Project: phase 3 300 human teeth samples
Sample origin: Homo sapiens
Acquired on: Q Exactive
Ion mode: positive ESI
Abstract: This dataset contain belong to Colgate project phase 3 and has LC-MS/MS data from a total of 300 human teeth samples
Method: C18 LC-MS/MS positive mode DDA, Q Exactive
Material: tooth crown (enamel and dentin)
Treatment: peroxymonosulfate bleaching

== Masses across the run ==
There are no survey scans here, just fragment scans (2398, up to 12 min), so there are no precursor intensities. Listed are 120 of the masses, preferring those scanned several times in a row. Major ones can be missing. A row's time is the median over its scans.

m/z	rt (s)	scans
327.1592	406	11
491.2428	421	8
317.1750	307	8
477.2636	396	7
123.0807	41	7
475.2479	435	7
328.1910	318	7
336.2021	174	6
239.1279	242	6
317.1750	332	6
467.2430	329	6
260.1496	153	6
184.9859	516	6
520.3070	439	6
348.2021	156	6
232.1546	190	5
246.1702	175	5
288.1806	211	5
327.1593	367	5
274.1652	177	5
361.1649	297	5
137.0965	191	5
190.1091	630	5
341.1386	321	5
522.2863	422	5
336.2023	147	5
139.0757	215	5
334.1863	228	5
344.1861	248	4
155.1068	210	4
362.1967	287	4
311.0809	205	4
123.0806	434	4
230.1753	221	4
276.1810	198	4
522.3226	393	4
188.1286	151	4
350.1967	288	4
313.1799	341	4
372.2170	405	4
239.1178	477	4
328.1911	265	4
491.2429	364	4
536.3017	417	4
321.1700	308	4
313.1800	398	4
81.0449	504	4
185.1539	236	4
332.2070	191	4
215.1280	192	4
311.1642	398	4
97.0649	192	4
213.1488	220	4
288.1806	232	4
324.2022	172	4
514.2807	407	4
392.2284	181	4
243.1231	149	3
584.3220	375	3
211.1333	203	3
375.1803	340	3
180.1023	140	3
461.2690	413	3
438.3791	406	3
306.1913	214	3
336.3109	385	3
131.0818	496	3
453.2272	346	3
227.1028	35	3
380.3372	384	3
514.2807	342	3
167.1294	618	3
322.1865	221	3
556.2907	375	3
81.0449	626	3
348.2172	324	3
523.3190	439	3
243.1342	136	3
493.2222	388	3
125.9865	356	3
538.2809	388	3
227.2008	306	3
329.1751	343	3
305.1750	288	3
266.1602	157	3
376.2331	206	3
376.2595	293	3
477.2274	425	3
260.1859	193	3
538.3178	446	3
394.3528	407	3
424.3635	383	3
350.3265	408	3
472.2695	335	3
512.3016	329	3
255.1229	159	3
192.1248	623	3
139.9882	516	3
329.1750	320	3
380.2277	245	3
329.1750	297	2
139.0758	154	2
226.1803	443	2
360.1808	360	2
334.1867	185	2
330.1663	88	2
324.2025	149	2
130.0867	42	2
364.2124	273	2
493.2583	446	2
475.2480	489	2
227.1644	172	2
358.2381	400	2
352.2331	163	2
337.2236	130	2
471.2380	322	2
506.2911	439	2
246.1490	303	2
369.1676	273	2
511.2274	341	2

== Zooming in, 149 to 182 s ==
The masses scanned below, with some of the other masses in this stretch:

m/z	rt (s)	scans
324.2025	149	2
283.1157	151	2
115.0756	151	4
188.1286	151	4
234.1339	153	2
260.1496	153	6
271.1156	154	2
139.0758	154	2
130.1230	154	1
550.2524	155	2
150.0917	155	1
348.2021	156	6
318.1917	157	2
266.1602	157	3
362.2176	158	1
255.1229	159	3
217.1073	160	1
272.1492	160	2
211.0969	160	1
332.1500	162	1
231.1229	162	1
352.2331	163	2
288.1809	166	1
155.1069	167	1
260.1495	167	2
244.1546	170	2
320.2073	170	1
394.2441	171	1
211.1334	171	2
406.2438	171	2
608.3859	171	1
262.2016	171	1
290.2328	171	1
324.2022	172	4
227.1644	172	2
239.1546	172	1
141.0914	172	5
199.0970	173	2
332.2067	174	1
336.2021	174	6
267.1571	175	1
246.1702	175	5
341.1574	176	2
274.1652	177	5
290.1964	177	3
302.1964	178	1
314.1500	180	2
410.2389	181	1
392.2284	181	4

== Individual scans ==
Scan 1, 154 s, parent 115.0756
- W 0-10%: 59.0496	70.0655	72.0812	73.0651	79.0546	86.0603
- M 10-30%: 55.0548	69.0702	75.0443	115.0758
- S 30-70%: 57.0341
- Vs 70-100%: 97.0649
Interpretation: Composition C6H11O2+; not identified further.

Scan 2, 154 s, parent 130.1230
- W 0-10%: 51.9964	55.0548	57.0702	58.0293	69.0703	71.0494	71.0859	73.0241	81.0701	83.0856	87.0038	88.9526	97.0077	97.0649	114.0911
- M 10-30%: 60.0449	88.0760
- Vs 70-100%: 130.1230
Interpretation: Likely formula C7H15NO ([M+H]+, ion C7H16NO+).
Ranked candidates for C7H15NO [M+H]+:
9% N-methylhexanamide, CCCCCC(=O)NC
4% N,4-dimethylpentanamide, CNC(=O)CCC(C)C (in silico)
87% not listed

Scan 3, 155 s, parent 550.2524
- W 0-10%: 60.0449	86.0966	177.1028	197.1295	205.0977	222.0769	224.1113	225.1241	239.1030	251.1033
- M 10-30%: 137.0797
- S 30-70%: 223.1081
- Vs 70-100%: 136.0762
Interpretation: Composition C25H36N5O9+; not identified further. Likely class: Polypeptides.

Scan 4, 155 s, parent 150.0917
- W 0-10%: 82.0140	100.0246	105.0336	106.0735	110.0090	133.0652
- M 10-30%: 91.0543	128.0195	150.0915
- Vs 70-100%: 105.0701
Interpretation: Composition C9H12NO+; not identified further. Likely class: Benzene and substituted derivatives.

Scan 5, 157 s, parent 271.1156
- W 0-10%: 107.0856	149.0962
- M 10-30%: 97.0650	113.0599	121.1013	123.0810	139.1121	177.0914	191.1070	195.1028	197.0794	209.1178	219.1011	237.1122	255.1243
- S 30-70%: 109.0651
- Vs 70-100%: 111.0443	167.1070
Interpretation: Likely formula C11H20O6 ([M+Na]+, ion C11H20NaO6+). This ion alone may not settle the call.

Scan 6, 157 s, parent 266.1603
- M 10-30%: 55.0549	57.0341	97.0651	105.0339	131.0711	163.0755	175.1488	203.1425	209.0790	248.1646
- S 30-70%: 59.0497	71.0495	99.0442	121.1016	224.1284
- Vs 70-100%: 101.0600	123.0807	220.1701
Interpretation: Appears at about the same time as scan 5, and together they fit one molecule, C11H20O6, as [M+Na]+ there and [M+NH4]+ here. The ion is then C11H24NO6+.

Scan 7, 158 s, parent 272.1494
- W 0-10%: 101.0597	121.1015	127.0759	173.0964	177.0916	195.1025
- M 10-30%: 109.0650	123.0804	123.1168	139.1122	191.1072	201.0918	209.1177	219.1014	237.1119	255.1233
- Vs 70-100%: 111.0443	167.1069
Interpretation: Likely formula C13H18O5 ([M+NH4]+, ion C13H22NO5+).

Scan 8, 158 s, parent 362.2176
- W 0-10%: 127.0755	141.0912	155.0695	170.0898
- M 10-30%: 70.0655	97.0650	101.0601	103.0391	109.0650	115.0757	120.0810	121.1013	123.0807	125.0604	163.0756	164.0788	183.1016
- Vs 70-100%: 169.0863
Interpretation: Likely formula C17H28O7 ([M+NH4]+, ion C17H32NO7+).

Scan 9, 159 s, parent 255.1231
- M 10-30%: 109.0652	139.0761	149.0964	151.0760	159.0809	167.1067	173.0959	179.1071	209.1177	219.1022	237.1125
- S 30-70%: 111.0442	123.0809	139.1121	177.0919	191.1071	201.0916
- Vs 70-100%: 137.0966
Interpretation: Appears at about the same time as scan 7, and the two masses fit one molecule, C13H18O5, as [M+NH4]+ there and [M+H]+ here. So this ion is probably C13H19O5+.

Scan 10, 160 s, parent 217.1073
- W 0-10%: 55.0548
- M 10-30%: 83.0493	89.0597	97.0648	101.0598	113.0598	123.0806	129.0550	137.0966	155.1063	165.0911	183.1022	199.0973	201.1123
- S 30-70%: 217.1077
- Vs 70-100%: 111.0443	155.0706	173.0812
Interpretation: Neutral losses: H2O to 199.0973. Tentatively Lactone G (AA-DEG), O=C1CCCCC(=O)OCCOCCO1 (C10H16O5, [M+H]+).
Ranked candidates for C10H16O5 [M+H]+:
60% Lactone G (AA-DEG), O=C1CCCCC(=O)OCCOCCO1
40% not listed

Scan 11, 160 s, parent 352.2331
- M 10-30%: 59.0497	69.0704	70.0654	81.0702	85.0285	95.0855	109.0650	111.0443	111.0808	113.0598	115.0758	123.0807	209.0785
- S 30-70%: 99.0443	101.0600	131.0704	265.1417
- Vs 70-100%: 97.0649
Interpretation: Likely formula C16H30O7 ([M+NH4]+, ion C16H34NO7+). Likely class: Organooxygen compounds.

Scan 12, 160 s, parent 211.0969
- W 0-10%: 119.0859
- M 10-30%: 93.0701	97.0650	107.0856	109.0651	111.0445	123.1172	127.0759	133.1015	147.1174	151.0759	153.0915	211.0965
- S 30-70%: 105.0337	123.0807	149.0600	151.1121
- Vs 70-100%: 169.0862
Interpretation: Composition C11H15O4+; not identified further.

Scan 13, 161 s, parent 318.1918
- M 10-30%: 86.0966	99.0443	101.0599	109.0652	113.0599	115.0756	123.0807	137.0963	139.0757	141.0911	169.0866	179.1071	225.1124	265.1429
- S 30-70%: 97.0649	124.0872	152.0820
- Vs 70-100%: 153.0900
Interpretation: Likely formula C15H24O6 ([M+NH4]+, ion C15H28NO6+). A better scan would help confirm this.

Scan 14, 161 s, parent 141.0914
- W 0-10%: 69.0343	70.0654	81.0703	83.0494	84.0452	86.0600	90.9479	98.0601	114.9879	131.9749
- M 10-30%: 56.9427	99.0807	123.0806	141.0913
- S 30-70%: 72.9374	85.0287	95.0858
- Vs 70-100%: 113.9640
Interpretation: Neutral losses: C2H2O to 99.0807, CH2O2 to 95.0858, C4H8 to 85.0287. Likely formula C8H12O2 ([M+H]+, ion C8H13O2+).

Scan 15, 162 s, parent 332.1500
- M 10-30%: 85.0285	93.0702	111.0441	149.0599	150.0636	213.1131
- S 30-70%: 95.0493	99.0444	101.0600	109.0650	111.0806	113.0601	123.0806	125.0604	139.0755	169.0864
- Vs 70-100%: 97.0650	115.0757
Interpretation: Tentative composition C18H22NO5+. The call may need more than this one scan.
Ranked candidates for C18H18O5 [M+NH4]+:
37% Diethylene glycol dibenzoate, O=C(OCCOCCOC(=O)c1ccccc1)c1ccccc1
63% not listed

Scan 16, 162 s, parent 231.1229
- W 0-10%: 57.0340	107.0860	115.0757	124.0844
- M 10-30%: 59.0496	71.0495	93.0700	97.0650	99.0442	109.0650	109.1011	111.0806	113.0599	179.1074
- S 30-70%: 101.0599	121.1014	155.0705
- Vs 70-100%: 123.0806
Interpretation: Likely formula C11H18O5 ([M+H]+, ion C11H19O5+).

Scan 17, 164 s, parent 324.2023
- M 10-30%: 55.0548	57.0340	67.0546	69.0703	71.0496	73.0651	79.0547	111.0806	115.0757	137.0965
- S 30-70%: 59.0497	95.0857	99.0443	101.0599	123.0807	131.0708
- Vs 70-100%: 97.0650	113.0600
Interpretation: Likely formula C14H26O7 ([M+NH4]+, ion C14H30NO7+).

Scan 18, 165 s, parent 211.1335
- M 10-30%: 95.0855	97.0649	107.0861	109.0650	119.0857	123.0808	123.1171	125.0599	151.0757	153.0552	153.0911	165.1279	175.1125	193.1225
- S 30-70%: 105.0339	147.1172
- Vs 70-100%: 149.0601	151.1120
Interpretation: Composition C12H19O3+; not identified further.

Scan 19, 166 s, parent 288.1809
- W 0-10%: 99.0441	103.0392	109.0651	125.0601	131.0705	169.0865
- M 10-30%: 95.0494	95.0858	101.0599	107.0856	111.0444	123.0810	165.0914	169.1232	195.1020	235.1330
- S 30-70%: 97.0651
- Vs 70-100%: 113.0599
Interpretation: Likely formula C14H22O5 ([M+NH4]+, ion C14H26NO5+).

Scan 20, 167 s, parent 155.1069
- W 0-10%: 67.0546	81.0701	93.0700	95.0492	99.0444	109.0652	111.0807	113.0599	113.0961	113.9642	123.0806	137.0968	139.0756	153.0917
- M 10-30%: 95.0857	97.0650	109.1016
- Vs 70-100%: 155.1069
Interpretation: Composition C9H15O2+; not identified further.

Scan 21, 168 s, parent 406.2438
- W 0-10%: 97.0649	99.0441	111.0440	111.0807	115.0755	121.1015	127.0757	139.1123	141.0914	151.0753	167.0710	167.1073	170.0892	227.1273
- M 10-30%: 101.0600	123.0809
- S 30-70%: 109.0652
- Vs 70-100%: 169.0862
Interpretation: Likely formula C19H32O8 ([M+NH4]+, ion C19H36NO8+).

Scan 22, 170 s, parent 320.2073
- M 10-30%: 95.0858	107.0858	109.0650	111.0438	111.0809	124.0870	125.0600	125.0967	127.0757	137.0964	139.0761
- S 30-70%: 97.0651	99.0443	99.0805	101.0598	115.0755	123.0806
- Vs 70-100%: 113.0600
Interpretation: Tentative composition C15H30NO6+.

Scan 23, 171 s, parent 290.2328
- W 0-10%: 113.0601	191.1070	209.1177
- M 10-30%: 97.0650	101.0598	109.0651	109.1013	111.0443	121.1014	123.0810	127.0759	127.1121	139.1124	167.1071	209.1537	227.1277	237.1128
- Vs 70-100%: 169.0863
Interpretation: Tentative composition C15H32NO4+.

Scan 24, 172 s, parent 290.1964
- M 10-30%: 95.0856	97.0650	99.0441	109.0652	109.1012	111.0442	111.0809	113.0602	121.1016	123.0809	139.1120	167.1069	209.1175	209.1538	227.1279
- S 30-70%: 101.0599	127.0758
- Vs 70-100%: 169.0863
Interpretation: Tentative composition C14H28NO5+.

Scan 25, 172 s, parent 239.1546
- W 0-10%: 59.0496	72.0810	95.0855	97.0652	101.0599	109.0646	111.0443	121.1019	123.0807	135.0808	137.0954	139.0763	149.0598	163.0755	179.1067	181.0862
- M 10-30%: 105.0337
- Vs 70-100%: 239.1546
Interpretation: Composition C16H19N2+; not identified further. This ion alone may not settle the call.

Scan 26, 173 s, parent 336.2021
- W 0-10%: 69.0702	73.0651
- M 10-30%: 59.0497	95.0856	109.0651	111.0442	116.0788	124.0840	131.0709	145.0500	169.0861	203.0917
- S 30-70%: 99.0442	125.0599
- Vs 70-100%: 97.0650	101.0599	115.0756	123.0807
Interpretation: Likely formula C15H26O7 ([M+NH4]+, ion C15H30NO7+).

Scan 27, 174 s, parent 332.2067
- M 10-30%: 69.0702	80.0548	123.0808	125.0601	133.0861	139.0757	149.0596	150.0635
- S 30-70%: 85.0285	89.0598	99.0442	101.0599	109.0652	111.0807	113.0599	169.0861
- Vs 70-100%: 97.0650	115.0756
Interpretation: Likely formula C16H26O6 ([M+NH4]+, ion C16H30NO6+).

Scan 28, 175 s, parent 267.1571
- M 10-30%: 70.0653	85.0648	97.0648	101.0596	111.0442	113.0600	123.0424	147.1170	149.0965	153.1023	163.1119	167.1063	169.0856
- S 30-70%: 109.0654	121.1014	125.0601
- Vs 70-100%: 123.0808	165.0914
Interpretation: Small ions: 113.0600 C6H9O2+, 85.0648 C5H9O+, 70.0653 C4H8N+.

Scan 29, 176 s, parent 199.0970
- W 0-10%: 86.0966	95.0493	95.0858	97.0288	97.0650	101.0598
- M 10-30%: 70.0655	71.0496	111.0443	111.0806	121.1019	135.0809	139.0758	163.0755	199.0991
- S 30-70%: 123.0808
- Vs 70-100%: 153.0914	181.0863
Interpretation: Neutral losses: H2O to 181.0863, 2 H2O to 163.0755, CH2O2 to 153.0914, C2H4O2 to 139.0758. Small ions: 121.1019 C9H13+, 111.0806 C7H11O+, 111.0443 C6H7O2+, 71.0496 C4H7O+, 70.0655 C4H8N+.

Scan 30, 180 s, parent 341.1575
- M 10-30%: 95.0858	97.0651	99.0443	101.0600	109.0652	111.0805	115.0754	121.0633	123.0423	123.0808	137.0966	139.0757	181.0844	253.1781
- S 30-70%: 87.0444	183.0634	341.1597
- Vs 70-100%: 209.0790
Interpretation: Appears at about the same time as scan 26, and the two masses fit one molecule, C15H26O7, as [M+NH4]+ there and [M+Na]+ here. The ion is then C15H26NaO7+.

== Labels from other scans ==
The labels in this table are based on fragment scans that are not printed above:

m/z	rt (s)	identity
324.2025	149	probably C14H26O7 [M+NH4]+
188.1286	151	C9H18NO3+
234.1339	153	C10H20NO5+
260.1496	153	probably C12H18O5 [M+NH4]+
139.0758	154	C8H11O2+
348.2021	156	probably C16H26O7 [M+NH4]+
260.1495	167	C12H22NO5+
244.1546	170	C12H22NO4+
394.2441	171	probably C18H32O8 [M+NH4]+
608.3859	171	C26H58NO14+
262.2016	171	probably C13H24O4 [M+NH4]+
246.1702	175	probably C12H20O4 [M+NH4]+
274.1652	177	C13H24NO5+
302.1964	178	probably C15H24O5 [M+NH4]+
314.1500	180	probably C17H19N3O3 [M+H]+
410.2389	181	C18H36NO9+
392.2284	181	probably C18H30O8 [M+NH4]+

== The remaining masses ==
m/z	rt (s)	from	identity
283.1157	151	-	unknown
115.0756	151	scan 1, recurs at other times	C6H11O2+ (perhaps background, or a peak's tail)
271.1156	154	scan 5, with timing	probably [M+Na]+ of the molecule that gives 266.1602 (C11H20O6)
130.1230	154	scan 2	probably C7H15NO [M+H]+
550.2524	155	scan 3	C25H36N5O9+
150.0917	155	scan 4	C9H12NO+
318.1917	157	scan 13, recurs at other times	probably C15H24O6 [M+NH4]+ (perhaps background, or a peak's tail)
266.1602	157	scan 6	probably C11H20O6 [M+NH4]+
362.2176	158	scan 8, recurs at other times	probably C17H28O7 [M+NH4]+ (perhaps background, or a peak's tail)
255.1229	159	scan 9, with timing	probably [M+H]+ of the molecule that gives 272.1492 (C13H18O5)
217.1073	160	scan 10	tentatively Lactone G (AA-DEG), C10H16O5 [M+H]+, usually a lab contaminant
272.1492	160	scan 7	probably C13H18O5 [M+NH4]+
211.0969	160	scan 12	C11H15O4+
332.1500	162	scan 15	tentatively C18H22NO5+
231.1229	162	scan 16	probably C11H18O5 [M+H]+
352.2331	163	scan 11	probably C16H30O7 [M+NH4]+
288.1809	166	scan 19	probably C14H22O5 [M+NH4]+
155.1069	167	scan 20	C9H15O2+
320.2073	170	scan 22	tentatively C15H30NO6+
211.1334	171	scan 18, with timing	probably [M+H-H2O]+ of the molecule that gives 246.1702 (C12H20O4)
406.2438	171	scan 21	probably C19H32O8 [M+NH4]+
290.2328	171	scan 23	tentatively C15H32NO4+
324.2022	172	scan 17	probably C14H26O7 [M+NH4]+
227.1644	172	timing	probably [M+H-H2O]+ of the molecule that gives 262.2016 (C13H24O4)
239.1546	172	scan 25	probably C16H19N2+
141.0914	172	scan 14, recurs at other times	probably C8H12O2 [M+H]+ (perhaps background, or a peak's tail)
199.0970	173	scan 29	unknown
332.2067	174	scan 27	probably C16H26O6 [M+NH4]+
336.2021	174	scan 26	probably C15H26O7 [M+NH4]+
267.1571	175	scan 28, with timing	probably [M+Na]+ of the molecule that gives 262.2016 (C13H24O4)
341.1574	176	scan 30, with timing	probably [M+Na]+ of the molecule that gives 336.2021 (C15H26O7)
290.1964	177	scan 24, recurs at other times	tentatively C14H28NO5+ (perhaps background, or a peak's tail)

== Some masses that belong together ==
- At 157 s, 2 masses probably come from one molecule, C11H20O6: 266.1602 [M+NH4]+ and 271.1156 [M+Na]+.
- At 160 s, 2 masses probably come from one molecule, C13H18O5: 272.1492 [M+NH4]+ and 255.1229 [M+H]+.
- At 171 s, 3 masses probably come from one molecule, C13H24O4: 262.2016 [M+NH4]+, 267.1571 [M+Na]+ and 227.1644 [M+H-H2O]+.
- At 174 s, 2 masses probably come from one molecule, C15H26O7: 336.2021 [M+NH4]+ and 341.1574 [M+Na]+.
- At 175 s, 2 masses probably come from one molecule, C12H20O4: 246.1702 [M+NH4]+ and 211.1334 [M+H-H2O]+.